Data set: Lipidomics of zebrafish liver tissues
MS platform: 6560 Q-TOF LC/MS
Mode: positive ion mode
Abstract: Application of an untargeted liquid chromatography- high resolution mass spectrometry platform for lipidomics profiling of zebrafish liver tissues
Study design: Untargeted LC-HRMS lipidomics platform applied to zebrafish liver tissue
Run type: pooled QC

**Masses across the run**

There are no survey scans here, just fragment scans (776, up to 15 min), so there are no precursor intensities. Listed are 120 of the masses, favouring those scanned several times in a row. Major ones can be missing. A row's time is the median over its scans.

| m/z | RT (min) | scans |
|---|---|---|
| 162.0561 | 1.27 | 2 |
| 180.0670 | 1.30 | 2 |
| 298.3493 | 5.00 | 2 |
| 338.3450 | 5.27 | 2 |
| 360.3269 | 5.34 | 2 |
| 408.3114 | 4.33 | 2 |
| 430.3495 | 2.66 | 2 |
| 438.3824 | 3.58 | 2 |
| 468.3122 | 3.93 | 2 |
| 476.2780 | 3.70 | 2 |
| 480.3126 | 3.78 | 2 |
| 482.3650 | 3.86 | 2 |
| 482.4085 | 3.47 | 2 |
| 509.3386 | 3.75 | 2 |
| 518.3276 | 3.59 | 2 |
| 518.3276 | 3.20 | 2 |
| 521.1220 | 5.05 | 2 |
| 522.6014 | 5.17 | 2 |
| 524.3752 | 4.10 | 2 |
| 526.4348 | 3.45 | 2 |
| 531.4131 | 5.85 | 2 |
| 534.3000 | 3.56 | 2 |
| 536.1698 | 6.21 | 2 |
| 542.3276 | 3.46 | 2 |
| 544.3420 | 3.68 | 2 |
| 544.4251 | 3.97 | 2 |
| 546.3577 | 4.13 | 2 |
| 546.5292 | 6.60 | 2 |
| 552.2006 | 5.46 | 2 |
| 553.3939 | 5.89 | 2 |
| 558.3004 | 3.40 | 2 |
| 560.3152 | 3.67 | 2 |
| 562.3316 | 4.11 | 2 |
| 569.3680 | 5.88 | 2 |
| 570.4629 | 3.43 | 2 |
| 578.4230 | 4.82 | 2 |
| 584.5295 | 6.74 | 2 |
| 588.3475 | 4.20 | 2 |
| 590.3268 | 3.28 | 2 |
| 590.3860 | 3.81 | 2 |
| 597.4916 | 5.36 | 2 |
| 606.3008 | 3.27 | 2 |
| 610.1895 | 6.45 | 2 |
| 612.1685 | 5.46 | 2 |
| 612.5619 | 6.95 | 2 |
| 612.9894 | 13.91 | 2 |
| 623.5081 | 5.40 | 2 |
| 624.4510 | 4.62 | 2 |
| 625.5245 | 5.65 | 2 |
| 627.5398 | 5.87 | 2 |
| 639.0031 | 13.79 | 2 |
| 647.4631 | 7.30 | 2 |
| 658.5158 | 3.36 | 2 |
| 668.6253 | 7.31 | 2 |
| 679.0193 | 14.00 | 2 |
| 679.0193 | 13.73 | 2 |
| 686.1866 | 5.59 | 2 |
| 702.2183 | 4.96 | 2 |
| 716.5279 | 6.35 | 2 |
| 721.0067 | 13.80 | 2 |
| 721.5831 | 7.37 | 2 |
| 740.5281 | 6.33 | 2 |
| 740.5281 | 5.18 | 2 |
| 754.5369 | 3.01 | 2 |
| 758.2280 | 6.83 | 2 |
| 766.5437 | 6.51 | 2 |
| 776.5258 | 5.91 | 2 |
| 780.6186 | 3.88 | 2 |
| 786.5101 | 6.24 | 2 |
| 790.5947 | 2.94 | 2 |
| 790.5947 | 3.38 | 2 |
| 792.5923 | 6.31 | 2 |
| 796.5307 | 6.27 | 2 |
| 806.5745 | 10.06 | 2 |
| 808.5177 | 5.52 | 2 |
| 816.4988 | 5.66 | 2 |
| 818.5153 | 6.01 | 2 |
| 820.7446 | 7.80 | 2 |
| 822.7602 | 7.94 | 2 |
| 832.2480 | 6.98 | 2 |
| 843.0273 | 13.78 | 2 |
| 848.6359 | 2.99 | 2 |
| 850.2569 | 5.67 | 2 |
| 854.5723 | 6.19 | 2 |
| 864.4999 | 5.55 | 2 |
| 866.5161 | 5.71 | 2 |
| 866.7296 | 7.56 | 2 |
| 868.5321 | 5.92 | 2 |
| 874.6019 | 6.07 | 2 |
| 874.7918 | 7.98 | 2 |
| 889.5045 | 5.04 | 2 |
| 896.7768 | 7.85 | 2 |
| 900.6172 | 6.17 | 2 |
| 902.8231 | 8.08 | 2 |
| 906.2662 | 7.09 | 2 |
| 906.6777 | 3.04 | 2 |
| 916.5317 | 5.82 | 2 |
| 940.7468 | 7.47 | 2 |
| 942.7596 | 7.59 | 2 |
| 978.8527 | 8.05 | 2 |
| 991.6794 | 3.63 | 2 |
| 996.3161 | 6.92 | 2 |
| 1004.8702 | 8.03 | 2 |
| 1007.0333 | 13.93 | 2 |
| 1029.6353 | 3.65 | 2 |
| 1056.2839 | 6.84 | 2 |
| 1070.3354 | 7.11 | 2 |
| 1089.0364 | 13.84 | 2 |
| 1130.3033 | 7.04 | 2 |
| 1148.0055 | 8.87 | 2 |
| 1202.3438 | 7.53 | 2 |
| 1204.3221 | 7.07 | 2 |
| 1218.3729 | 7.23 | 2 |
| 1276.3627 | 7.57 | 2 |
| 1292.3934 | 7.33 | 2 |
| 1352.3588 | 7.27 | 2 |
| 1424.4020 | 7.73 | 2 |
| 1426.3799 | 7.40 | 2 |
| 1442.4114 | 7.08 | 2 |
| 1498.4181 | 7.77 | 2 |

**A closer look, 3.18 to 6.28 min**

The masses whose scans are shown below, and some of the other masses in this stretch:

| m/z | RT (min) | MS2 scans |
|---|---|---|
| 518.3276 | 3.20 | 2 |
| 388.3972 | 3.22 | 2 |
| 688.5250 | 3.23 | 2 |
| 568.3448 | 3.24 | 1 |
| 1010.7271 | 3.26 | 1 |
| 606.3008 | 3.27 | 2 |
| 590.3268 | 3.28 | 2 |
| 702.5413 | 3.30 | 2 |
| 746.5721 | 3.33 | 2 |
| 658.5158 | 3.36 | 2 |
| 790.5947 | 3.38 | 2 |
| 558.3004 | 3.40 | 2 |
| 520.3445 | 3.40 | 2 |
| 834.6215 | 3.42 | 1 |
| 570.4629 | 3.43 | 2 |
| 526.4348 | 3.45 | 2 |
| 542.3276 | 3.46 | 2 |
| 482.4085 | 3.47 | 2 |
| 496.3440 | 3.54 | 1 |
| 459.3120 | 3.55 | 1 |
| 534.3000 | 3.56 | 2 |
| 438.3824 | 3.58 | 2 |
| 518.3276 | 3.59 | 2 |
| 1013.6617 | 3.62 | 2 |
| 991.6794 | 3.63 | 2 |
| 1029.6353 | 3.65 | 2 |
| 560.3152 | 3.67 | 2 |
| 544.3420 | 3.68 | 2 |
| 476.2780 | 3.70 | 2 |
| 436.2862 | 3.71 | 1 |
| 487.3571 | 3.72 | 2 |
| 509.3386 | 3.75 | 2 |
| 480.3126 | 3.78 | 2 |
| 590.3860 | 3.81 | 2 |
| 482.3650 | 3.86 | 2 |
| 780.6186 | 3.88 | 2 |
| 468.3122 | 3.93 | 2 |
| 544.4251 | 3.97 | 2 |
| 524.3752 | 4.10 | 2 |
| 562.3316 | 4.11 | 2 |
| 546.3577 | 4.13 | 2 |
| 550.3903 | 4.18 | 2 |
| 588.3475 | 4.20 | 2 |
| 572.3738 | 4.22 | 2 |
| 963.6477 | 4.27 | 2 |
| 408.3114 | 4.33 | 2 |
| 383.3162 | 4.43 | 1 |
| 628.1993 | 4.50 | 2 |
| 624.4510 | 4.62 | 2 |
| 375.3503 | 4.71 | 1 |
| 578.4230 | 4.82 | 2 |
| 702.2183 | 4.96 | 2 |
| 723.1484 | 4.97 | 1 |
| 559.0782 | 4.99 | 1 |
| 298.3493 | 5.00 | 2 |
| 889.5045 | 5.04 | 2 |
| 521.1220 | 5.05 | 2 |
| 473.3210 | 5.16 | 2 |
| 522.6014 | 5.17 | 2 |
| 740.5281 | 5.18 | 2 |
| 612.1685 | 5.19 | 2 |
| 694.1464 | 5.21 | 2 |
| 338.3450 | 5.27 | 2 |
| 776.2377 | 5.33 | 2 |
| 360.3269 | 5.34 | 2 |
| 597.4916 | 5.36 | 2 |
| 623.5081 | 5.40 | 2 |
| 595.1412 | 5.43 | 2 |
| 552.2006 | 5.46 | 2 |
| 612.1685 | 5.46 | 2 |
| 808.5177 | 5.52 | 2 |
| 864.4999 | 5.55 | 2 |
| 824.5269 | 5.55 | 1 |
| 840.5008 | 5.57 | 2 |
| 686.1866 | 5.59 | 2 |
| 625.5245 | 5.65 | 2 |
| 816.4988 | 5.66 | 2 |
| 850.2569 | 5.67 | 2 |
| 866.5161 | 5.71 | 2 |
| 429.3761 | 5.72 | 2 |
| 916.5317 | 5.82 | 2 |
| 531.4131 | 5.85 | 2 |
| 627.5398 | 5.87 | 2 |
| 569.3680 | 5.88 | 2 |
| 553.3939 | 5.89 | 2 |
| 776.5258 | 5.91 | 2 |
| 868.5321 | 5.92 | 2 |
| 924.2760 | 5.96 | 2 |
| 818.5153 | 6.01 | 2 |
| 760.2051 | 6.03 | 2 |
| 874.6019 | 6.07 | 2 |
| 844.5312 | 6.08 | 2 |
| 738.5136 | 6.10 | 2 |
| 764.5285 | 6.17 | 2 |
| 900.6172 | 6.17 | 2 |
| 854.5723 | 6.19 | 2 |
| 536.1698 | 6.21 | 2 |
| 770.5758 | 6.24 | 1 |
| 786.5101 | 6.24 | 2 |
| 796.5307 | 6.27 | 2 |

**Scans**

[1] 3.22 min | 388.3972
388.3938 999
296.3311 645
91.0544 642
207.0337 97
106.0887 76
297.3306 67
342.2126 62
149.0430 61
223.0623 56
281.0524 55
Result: Tentatively N-Benzyldimethylstearyl ammonium, CCCCCCCCCCCCCCCCCC[N+](C)(C)Cc1ccccc1 or a related isomer (C27H50N, [M]+). A better scan would help confirm this.
Peaks:
m/z 388.3938 precursor
m/z 296.3311 C20H42N+
m/z 91.0544 C7H7+

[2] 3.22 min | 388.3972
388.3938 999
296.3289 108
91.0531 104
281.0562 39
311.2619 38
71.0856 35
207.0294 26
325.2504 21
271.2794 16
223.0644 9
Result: [M]+ of C27H50N: N-Benzyldimethylstearyl ammonium, CCCCCCCCCCCCCCCCCC[N+](C)(C)Cc1ccccc1, or an isomer much like it.

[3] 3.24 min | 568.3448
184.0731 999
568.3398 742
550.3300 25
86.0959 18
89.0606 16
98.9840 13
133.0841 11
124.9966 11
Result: LPC 22:6, C30H50NO7P, [M+H]+ (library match). Double-bond position and branching are not determined.
Peaks:
m/z 568.3398 precursor
m/z 550.3300 C30H49NO6P+
m/z 184.0731 C5H15NO4P+
m/z 98.9840 H4O4P+
m/z 86.0959 C5H12N+

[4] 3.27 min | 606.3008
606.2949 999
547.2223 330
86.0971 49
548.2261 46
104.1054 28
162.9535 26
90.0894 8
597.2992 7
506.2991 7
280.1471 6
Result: Comes out with scan 3, and the two masses fit one molecule, C30H50NO7P, as [M+H]+ there and [M+K]+ here. Probably LPC 22:6, C30H50NO7P, as [M+K]+. This ion alone may not settle the call.
Peaks:
m/z 606.2949 precursor
m/z 547.2223 C27H41KO7P+
m/z 86.0971 C5H12N+

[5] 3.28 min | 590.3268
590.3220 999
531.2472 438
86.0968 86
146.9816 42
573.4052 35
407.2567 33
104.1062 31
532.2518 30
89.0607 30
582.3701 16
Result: Elutes with scan 3, and the two masses fit one molecule, C30H50NO7P, as [M+H]+ there and [M+Na]+ here. A weak lead: LPC 22:6, C30H50NO7P, [M+Na]+.
Peaks:
m/z 590.3220 precursor
m/z 531.2472 C27H41NaO7P+
m/z 146.9816 C2H5NaO4P+
m/z 104.1062 C5H14NO+
m/z 86.0968 C5H12N+

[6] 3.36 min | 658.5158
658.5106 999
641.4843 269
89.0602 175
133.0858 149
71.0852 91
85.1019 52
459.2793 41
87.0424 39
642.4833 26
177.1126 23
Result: Tentatively C13-Alcohol-10-ethoxylate, CCCCCCCCCCCCCOCCOCCOCCOCCOCCOCCOCCOCCOCCOCCO or a related isomer (C33H68O11, [M+NH4]+). A better scan would help confirm this.
Peaks:
m/z 658.5106 precursor
m/z 641.4843 C33H69O11+
m/z 459.2793 C20H43O11+
m/z 177.1126 C8H17O4+
m/z 133.0858 C6H13O3+
m/z 89.0602 C4H9O2+
m/z 85.1019 C6H13+
m/z 71.0852 C5H11+
Possible structures for C33H68O11 [M+NH4]+ (probability):
C13-Alcohol-10-ethoxylate, CCCCCCCCCCCCCOCCOCCOCCOCCOCCOCCOCCOCCOCCOCCO, p=33%
CC(C)CCCCCCCCCCOCCOCCOCCOCCOCCOCCOCCOCCOCCOCCO, p=4%
other, p=63%

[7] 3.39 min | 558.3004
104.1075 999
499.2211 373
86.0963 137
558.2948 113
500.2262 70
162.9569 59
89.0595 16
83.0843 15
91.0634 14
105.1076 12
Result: A weak lead: LPC 18:2, C26H50NO7P, [M+K]+.
Peaks:
m/z 558.2948 precursor
m/z 499.2211 C23H41KO7P+
m/z 104.1075 C5H14NO+
m/z 86.0963 C5H12N+

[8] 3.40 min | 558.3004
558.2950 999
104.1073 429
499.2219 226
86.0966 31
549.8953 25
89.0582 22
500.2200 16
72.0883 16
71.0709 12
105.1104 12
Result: A weak lead: LPC 18:2, C26H50NO7P, [M+K]+.
Peaks:
m/z 558.2950 precursor
m/z 499.2219 C23H41KO7P+
m/z 104.1073 C5H14NO+
m/z 86.0966 C5H12N+

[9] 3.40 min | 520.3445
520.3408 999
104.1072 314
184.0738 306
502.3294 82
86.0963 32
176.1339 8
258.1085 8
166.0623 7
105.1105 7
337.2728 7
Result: Elutes with scan 7, and the two masses fit one molecule, C26H50NO7P, as [M+K]+ there and [M+H]+ here. lysophosphatidylcholine; LPC 18:2; C26H50NO7P; [M+H]+. Double-bond position and branching are not determined.
Peaks:
m/z 520.3408 precursor
m/z 502.3294 C26H49NO6P+
m/z 184.0738 C5H15NO4P+
m/z 104.1072 C5H14NO+
m/z 86.0963 C5H12N+

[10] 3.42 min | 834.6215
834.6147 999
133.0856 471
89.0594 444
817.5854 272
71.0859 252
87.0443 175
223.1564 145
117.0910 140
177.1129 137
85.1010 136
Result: Ion formula probably C41H88NO15+. Likely class: Organooxygen compounds.
Peaks:
m/z 834.6147 precursor
m/z 817.5854 C41H85O15+
m/z 223.1564 C13H21NO2+•
m/z 177.1129 C8H17O4+
m/z 133.0856 C6H13O3+
m/z 117.0910 C6H13O2+
m/z 89.0594 C4H9O2+
m/z 87.0443 C4H7O2+
m/z 85.1010 C6H13+
m/z 71.0859 C5H11+

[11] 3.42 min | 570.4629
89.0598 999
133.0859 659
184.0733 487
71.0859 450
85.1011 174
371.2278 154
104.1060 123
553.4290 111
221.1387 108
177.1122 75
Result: Precursor loses NH3 to 553.4290. Small ions: 133.0859 C6H13O3+, 104.1060 C5H14NO+, 89.0598 C4H9O2+, 85.1011 C6H13+, 71.0859 C5H11+. Commonly read as 133.0859 (polyethylene glycol unit), 89.0598 (polyethylene glycol unit), though other structures fit.

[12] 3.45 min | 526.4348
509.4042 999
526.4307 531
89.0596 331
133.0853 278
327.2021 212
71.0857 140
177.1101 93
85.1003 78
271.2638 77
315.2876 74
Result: Ion C27H60NO8+, likely [M+NH4]+ of C27H56O8; structure open.
Peaks:
m/z 526.4307 precursor
m/z 509.4042 C27H57O8+
m/z 327.2021 C14H31O8+
m/z 271.2638 C17H35O2+
m/z 85.1003 C6H13+
m/z 71.0857 C5H11+
Possible structures for C27H56O8 [M+NH4]+ (probability):
CCCCCCCCCCCCCOCCOCCOCCOCCOCCOCCOCCO, p=23%
CC(C)CCCCCCCCCCOCCOCCOCCOCCOCCOCCOCCO, p=16%
other, p=61%

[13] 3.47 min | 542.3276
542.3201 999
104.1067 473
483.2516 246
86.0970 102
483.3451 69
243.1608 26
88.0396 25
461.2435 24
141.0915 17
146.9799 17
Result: Comes out with scan 9, and together they fit one molecule, C26H50NO7P, as [M+H]+ there and [M+Na]+ here. That would make the ion C26H50NNaO7P+.
Peaks:
m/z 542.3201 precursor
m/z 104.1067 C5H14NO+
m/z 88.0396 C3H6NO2+
m/z 86.0970 C5H12N+

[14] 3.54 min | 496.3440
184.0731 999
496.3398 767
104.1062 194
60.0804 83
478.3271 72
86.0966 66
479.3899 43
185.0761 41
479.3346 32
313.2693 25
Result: Fragments are those of a lysophosphatidylcholine. Mass fits LPC 16:0, C24H50NO7P, as [M+H]+. Branching and the place of the chain on the backbone are not determined.
Peaks:
m/z 496.3398 precursor
m/z 478.3271 C24H49NO6P+
m/z 184.0731 C5H15NO4P+
m/z 104.1062 C5H14NO+
m/z 86.0966 C5H12N+
m/z 60.0804 C3H10N+

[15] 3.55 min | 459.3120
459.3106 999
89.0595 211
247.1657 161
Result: Ion C23H48KO6+, likely [M+K]+ of C23H48O6; structure open. This ion alone may not settle the call.

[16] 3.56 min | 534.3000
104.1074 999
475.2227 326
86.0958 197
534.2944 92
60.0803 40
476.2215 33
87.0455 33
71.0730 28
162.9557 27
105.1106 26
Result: Comes out with scan 14, and the two masses fit one molecule, C24H50NO7P, as [M+H]+ there and [M+K]+ here. Probably LPC 16:0, C24H50NO7P, as [M+K]+.
Peaks:
m/z 534.2944 precursor
m/z 475.2227 C21H41KO7P+
m/z 104.1074 C5H14NO+
m/z 86.0958 C5H12N+
m/z 60.0803 C3H10N+

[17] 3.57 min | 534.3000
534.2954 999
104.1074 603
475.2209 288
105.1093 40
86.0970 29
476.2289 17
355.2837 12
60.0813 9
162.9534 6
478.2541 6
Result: Elutes with scan 14, and together they fit one molecule, C24H50NO7P, as [M+H]+ there and [M+K]+ here. Probably LPC 16:0, C24H50NO7P, as [M+K]+.
Peaks:
m/z 534.2954 precursor
m/z 475.2209 C21H41KO7P+
m/z 104.1074 C5H14NO+
m/z 86.0970 C5H12N+

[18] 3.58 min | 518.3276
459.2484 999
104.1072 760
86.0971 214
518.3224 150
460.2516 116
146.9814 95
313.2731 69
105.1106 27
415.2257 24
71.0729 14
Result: Elutes with scan 14, and together they fit one molecule, C24H50NO7P, as [M+H]+ there and [M+Na]+ here. Probably LPC 16:0, C24H50NO7P, as [M+Na]+.
Peaks:
m/z 518.3224 precursor
m/z 459.2484 C21H41NaO7P+
m/z 313.2731 C19H37O3+
m/z 146.9814 C2H5NaO4P+
m/z 104.1072 C5H14NO+
m/z 86.0971 C5H12N+

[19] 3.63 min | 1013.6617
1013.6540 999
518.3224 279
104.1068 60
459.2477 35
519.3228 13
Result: Elutes with scan 14, and the two masses fit one molecule, C24H50NO7P, as [M+H]+ there and [2M+Na]+ here. That would make the ion C48H100N2NaO14P2+.
Peaks:
m/z 1013.6540 precursor
m/z 104.1068 C5H14NO+

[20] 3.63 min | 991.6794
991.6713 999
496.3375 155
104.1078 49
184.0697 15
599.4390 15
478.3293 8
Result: Ion formula probably C48H101N2O14P2+.
Peaks:
m/z 991.6713 precursor
m/z 104.1078 C5H14NO+

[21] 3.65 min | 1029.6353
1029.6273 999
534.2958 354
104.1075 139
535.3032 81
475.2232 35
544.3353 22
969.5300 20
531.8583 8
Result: Ion formula probably C48H100KN2O14P2+. This ion alone may not settle the call.

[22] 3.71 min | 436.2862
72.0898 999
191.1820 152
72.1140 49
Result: Ion formula C21H43NO6P+; adduct and structure open. This ion alone may not settle the call. Some main peaks are unassigned, so the spectrum may be mixed.

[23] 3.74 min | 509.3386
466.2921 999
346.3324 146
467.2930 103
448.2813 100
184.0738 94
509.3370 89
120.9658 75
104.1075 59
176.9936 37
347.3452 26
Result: Small ions: 104.1075 C5H14NO+. Formula candidates: C24H50N2O7P+ 0.21.

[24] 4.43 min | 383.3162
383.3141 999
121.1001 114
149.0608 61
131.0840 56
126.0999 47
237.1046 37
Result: Ion formula probably C21H44NaO4+. This ion alone may not settle the call.
Peaks:
m/z 383.3141 precursor
m/z 121.1001 C9H13+

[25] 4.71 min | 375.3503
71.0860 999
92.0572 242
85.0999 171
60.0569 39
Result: Ion formula probably C22H47O4+.
Peaks:
m/z 71.0860 C5H11+
Possible structures for C22H46O4 [M+H]+ (probability):
2-(3-hexadecoxy-2-methoxypropoxy)ethanol, CCCCCCCCCCCCCCCCOCC(COCCO)OC, p=8%
2-[2-(2-hexadecoxyethoxy)ethoxy]ethanol, CCCCCCCCCCCCCCCCOCCOCCOCCO, p=4%
other, p=88%

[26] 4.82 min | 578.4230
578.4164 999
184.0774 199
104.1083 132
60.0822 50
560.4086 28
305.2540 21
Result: Ion formula C30H61NO7P+; adduct and structure open. A better scan would help confirm this.

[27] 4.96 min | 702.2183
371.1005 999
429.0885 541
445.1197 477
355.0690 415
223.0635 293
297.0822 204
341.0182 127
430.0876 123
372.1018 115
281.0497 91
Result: Reads as siloxane background ion.

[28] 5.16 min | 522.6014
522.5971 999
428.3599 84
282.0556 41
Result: Ion formula probably C36H76N+. A better scan would help confirm this.

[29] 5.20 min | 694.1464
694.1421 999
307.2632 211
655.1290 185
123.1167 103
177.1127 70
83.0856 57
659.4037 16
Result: Small ions: 123.1167 C9H15+, 83.0856 C6H11+.

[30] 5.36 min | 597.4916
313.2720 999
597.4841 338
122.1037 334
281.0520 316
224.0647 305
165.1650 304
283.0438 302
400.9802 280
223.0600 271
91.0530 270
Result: Ion formula probably C39H65O4+.

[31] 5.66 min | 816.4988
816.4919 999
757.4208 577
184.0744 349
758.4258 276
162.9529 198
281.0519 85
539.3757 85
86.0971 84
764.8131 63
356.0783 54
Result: Precursor loses C3H9N to 757.4208. Small ions: 86.0971 C5H12N+.

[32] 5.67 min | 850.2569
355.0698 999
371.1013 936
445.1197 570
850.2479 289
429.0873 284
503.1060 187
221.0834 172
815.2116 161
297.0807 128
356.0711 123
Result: Reads as siloxane background ion.

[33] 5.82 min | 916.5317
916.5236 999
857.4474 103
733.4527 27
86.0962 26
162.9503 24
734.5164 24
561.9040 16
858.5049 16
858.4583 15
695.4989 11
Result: Precursor loses C3H9N to 857.4474. Small ions: 86.0962 C5H12N+. Commonly read as 86.0962 (leucine or isoleucine immonium), though other structures fit.

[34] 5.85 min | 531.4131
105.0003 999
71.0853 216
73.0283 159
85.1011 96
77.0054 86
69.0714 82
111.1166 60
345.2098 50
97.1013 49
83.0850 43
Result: [M+H]+ of C30H58O5S; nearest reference CCCCCCCCCCCCOC(=O)CCSCCC(=O)OCCCCCCC(O)CCCCC, or a close isomer. Chain isomers are possible.
Peaks:
m/z 345.2098 C18H33O4S+
m/z 111.1166 C8H15+
m/z 105.0003 C3H5O2S+
m/z 97.1013 C7H13+
m/z 85.1011 C6H13+
m/z 83.0850 C6H11+
m/z 77.0054 C2H5OS+
m/z 73.0283 C3H5O2+
m/z 71.0853 C5H11+

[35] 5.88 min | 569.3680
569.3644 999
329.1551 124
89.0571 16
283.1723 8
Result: Comes out with scan 34, and the two masses fit one molecule, C30H58O5S, as [M+H]+ there and [M+K]+ here. That would make the ion C30H58KO5S+.
Peaks:
m/z 569.3644 precursor
m/z 329.1551 C15H30KO3S+
m/z 283.1723 C16H27O2S+

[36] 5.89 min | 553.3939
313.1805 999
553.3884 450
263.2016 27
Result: Comes out with scan 34, and together they fit one molecule, C30H58O5S, as [M+H]+ there and [M+Na]+ here. So this ion is probably C30H58NaO5S+.
Peaks:
m/z 553.3884 precursor
m/z 313.1805 C15H30NaO3S+
Possible structures for C30H58O5S [M+Na]+ (probability):
Didodecyl 3,3'-sulphinylbispropionate, CCCCCCCCCCCCOC(=O)CC[S+]([O-])CCC(=O)OCCCCCCCCCCCC, p=24%
other, p=76%

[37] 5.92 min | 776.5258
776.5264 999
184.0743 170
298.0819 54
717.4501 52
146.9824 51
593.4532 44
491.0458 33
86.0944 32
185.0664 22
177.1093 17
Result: Ion formula probably C44H75NO8P+. A better scan would help confirm this.

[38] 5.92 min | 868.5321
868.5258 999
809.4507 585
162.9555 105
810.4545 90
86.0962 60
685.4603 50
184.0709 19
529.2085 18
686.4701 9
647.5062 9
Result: Precursor loses C3H9N to 809.4507. Small ions: 86.0962 C5H12N+.

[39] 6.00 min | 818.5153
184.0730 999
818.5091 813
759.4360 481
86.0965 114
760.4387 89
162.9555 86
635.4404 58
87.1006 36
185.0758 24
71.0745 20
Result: Precursor loses C3H9N to 759.4360. Small ions: 86.0965 C5H12N+.

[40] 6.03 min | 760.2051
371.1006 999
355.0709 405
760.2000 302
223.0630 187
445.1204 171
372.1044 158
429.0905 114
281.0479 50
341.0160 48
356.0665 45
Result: Reads as siloxane background ion.

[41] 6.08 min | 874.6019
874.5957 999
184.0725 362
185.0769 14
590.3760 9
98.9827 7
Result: Probably PC 42:8;O, C50H84NO9P, as [M+H]+.
Peaks:
m/z 874.5957 precursor
m/z 184.0725 C5H15NO4P+

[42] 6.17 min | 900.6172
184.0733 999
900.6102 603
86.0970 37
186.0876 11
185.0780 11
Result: Ion formula probably C52H87NO9P+.
Peaks:
m/z 900.6102 precursor
m/z 184.0733 C5H15NO4P+

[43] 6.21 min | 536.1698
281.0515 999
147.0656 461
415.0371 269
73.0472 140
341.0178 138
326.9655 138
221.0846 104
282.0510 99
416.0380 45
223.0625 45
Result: Reads as siloxane background ion.

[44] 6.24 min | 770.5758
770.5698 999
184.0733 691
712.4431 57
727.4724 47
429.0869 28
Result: Ion formula probably C43H81NO8P+.
Peaks:
m/z 770.5698 precursor
m/z 184.0733 C5H15NO4P+

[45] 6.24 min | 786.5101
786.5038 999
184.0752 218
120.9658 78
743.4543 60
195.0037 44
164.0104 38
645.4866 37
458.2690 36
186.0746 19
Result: Ion formula probably C43H74NNaO8P+.
Peaks:
m/z 786.5038 precursor
m/z 195.0037 C3H9NaO6P+
m/z 186.0746 C6H13NNaO4+
m/z 184.0752 C12H10NO+

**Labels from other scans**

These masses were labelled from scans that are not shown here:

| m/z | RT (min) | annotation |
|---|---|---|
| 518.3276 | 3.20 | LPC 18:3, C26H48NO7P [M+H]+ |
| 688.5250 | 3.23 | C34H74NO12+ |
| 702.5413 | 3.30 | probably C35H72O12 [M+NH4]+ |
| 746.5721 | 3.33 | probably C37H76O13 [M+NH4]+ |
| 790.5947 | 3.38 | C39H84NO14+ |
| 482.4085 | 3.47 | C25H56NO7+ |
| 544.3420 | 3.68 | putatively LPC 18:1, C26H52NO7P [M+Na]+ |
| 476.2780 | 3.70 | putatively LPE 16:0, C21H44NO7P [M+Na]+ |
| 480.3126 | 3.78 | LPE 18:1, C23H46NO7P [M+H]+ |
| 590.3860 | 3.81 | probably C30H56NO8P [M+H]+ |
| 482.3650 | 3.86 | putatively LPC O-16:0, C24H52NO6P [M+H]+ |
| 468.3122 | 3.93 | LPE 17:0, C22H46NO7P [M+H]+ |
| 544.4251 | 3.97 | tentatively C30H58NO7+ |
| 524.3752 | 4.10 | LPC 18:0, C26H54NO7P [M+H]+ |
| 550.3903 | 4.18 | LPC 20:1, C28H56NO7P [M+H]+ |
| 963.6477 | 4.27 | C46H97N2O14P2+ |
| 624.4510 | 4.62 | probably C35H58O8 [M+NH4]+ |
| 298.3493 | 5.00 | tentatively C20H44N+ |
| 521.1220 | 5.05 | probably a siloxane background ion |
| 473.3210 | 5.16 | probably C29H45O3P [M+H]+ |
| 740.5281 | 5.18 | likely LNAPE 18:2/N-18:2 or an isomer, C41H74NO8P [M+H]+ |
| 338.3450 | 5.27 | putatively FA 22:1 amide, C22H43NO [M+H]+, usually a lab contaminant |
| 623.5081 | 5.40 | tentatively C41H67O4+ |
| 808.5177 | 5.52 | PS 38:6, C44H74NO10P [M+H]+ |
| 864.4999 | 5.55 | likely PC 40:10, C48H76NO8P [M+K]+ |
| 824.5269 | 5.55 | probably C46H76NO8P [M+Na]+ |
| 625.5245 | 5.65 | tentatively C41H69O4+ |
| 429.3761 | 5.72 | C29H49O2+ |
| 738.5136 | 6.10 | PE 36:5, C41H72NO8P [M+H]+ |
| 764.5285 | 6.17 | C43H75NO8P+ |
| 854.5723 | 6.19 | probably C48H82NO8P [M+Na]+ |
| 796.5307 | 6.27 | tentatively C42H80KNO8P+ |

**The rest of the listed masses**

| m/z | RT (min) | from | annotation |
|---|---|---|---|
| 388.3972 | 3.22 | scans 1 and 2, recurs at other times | likely N-Benzyldimethylstearyl ammonium or an isomer, C27H50N [M]+, usually a lab contaminant (perhaps background, or a peak's tail) |
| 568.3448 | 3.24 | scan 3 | putatively LPC 22:6, C30H50NO7P [M+H]+ |
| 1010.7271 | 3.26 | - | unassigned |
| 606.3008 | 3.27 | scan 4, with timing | probably [M+K]+ of the molecule that gives 568.3448 (putatively LPC 22:6) |
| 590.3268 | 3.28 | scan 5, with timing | probably [M+Na]+ of the molecule that gives 568.3448 (putatively LPC 22:6) |
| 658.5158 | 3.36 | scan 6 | tentatively C13-Alcohol-10-ethoxylate or an isomer, C33H68O11 [M+NH4]+, usually a lab contaminant |
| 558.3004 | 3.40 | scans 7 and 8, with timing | probably [M+K]+ of the molecule that gives 520.3445 (LPC 18:2) |
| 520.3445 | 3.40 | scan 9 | LPC 18:2, C26H50NO7P [M+H]+ |
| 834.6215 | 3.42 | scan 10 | tentatively C41H88NO15+ |
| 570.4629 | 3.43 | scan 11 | unassigned |
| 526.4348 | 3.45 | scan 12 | probably C27H56O8 [M+NH4]+ |
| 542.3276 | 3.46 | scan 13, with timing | probably [M+Na]+ of the molecule that gives 520.3445 (LPC 18:2) |
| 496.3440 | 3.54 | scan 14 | LPC 16:0, C24H50NO7P [M+H]+ |
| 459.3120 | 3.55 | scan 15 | probably C23H48O6 [M+K]+ |
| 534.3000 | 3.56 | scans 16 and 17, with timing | probably [M+K]+ of the molecule that gives 496.3440 (LPC 16:0) |
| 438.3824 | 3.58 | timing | probably [M+NH4]+ of the molecule that gives 459.3120 (C23H48O6) |
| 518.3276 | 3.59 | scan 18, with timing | probably [M+Na]+ of the molecule that gives 496.3440 (LPC 16:0) |
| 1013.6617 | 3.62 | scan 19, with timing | probably [2M+Na]+ of the molecule that gives 496.3440 (LPC 16:0) |
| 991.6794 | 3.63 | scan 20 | tentatively C48H101N2O14P2+ |
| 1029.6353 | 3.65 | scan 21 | tentatively C48H100KN2O14P2+ |
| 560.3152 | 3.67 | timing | probably [M+K]+ of the molecule that gives 544.3420 (putatively LPC 18:1) |
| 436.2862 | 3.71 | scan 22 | probably C21H43NO6P+ (the spectrum may be mixed) |
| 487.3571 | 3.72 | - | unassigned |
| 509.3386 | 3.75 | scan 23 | unassigned |
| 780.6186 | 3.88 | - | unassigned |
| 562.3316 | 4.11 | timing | probably [M+K]+ of the molecule that gives 524.3752 (LPC 18:0) |
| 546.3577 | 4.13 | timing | probably [M+Na]+ of the molecule that gives 524.3752 (LPC 18:0) |
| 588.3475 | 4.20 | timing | probably [M+K]+ of the molecule that gives 550.3903 (LPC 20:1) |
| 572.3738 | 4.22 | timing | probably [M+Na]+ of the molecule that gives 550.3903 (LPC 20:1) |
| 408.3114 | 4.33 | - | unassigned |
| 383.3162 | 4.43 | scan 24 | tentatively C21H44NaO4+ |
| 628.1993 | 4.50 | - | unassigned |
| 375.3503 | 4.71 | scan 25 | tentatively C22H47O4+ |
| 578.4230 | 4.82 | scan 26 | probably C30H61NO7P+ |
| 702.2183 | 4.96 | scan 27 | probably a siloxane background ion |
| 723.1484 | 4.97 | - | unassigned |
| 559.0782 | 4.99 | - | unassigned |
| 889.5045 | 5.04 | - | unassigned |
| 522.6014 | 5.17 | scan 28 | tentatively C36H76N+ |
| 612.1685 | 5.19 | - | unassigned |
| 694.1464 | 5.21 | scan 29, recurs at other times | unassigned (perhaps background, or a peak's tail) |
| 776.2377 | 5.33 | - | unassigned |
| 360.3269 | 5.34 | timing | probably [M+Na]+ of the molecule that gives 338.3450 (putatively FA 22:1 amide), usually a lab contaminant |
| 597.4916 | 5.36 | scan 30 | tentatively C39H65O4+ |
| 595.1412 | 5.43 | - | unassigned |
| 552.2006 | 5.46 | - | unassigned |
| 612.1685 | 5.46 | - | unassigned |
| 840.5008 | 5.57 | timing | probably [M+K]+ of the molecule that gives 824.5269 (C46H76NO8P) |
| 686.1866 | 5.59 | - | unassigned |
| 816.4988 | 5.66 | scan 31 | unassigned |
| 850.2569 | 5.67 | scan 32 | probably a siloxane background ion |
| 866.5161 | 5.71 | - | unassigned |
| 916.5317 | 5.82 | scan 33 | unassigned |
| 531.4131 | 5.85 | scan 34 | tentatively CCCCCCCCCCCCOC(=O)CCSCCC(=O)OCCCCCCC(O)CCCCC or an isomer, C30H58O5S [M+H]+, usually a lab contaminant |
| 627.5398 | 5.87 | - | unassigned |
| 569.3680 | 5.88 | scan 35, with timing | probably [M+K]+ of the molecule that gives 531.4131 (tentatively CCCCCCCCCCCCOC(=O)CCSCCC(=O)OCCCCCCC(O)CCCCC or an isomer), usually a lab contaminant |
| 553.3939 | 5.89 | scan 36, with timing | probably [M+Na]+ of the molecule that gives 531.4131 (tentatively CCCCCCCCCCCCOC(=O)CCSCCC(=O)OCCCCCCC(O)CCCCC or an isomer), usually a lab contaminant |
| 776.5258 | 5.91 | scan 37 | tentatively C44H75NO8P+ |
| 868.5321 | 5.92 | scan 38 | unassigned |
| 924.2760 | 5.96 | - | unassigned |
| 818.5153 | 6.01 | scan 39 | unassigned |
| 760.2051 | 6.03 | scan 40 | probably a siloxane background ion |
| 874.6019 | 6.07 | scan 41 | likely PC 42:8;O, C50H84NO9P [M+H]+ |
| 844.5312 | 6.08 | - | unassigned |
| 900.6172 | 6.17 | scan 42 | tentatively C52H87NO9P+ |
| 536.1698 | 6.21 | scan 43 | probably a siloxane background ion |
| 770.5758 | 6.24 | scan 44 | tentatively C43H81NO8P+ |
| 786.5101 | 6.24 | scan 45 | tentatively C43H74NNaO8P+ |

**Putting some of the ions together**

- At 3.24 min, 3 masses probably come from one molecule, putatively LPC 22:6 (C30H50NO7P): 568.3448 [M+H]+, 590.3268 [M+Na]+ and 606.3008 [M+K]+.
- At 3.40 min, 3 masses probably come from one molecule, LPC 18:2 (C26H50NO7P): 520.3445 [M+H]+, 542.3276 [M+Na]+ and 558.3004 [M+K]+.
- At 3.54 min, 4 masses probably come from one molecule, LPC 16:0 (C24H50NO7P): 496.3440 [M+H]+, 518.3276 [M+Na]+, 534.3000 [M+K]+ and 1013.6617 [2M+Na]+.
- At 3.55 min, 2 masses probably come from one molecule, C23H48O6: 459.3120 [M+K]+ and 438.3824 [M+NH4]+.
- At 3.68 min, 2 masses probably come from one molecule, putatively LPC 18:1 (C26H52NO7P): 544.3420 [M+Na]+ and 560.3152 [M+K]+.
- At 4.10 min, 3 masses probably come from one molecule, LPC 18:0 (C26H54NO7P): 524.3752 [M+H]+, 546.3577 [M+Na]+ and 562.3316 [M+K]+.
- At 4.18 min, 3 masses probably come from one molecule, LPC 20:1 (C28H56NO7P): 550.3903 [M+H]+, 572.3738 [M+Na]+ and 588.3475 [M+K]+.
- At 5.27 min, 2 masses probably come from one molecule, putatively FA 22:1 amide (C22H43NO), usually a lab contaminant: 338.3450 [M+H]+ and 360.3269 [M+Na]+.
- At 5.55 min, 2 masses probably come from one molecule, C46H76NO8P: 824.5269 [M+Na]+ and 840.5008 [M+K]+.
- At 5.85 min, 3 masses probably come from one molecule, tentatively CCCCCCCCCCCCOC(=O)CCSCCC(=O)OCCCCCCC(O)CCCCC or an isomer (C30H58O5S), usually a lab contaminant: 531.4131 [M+H]+, 553.3939 [M+Na]+ and 569.3680 [M+K]+.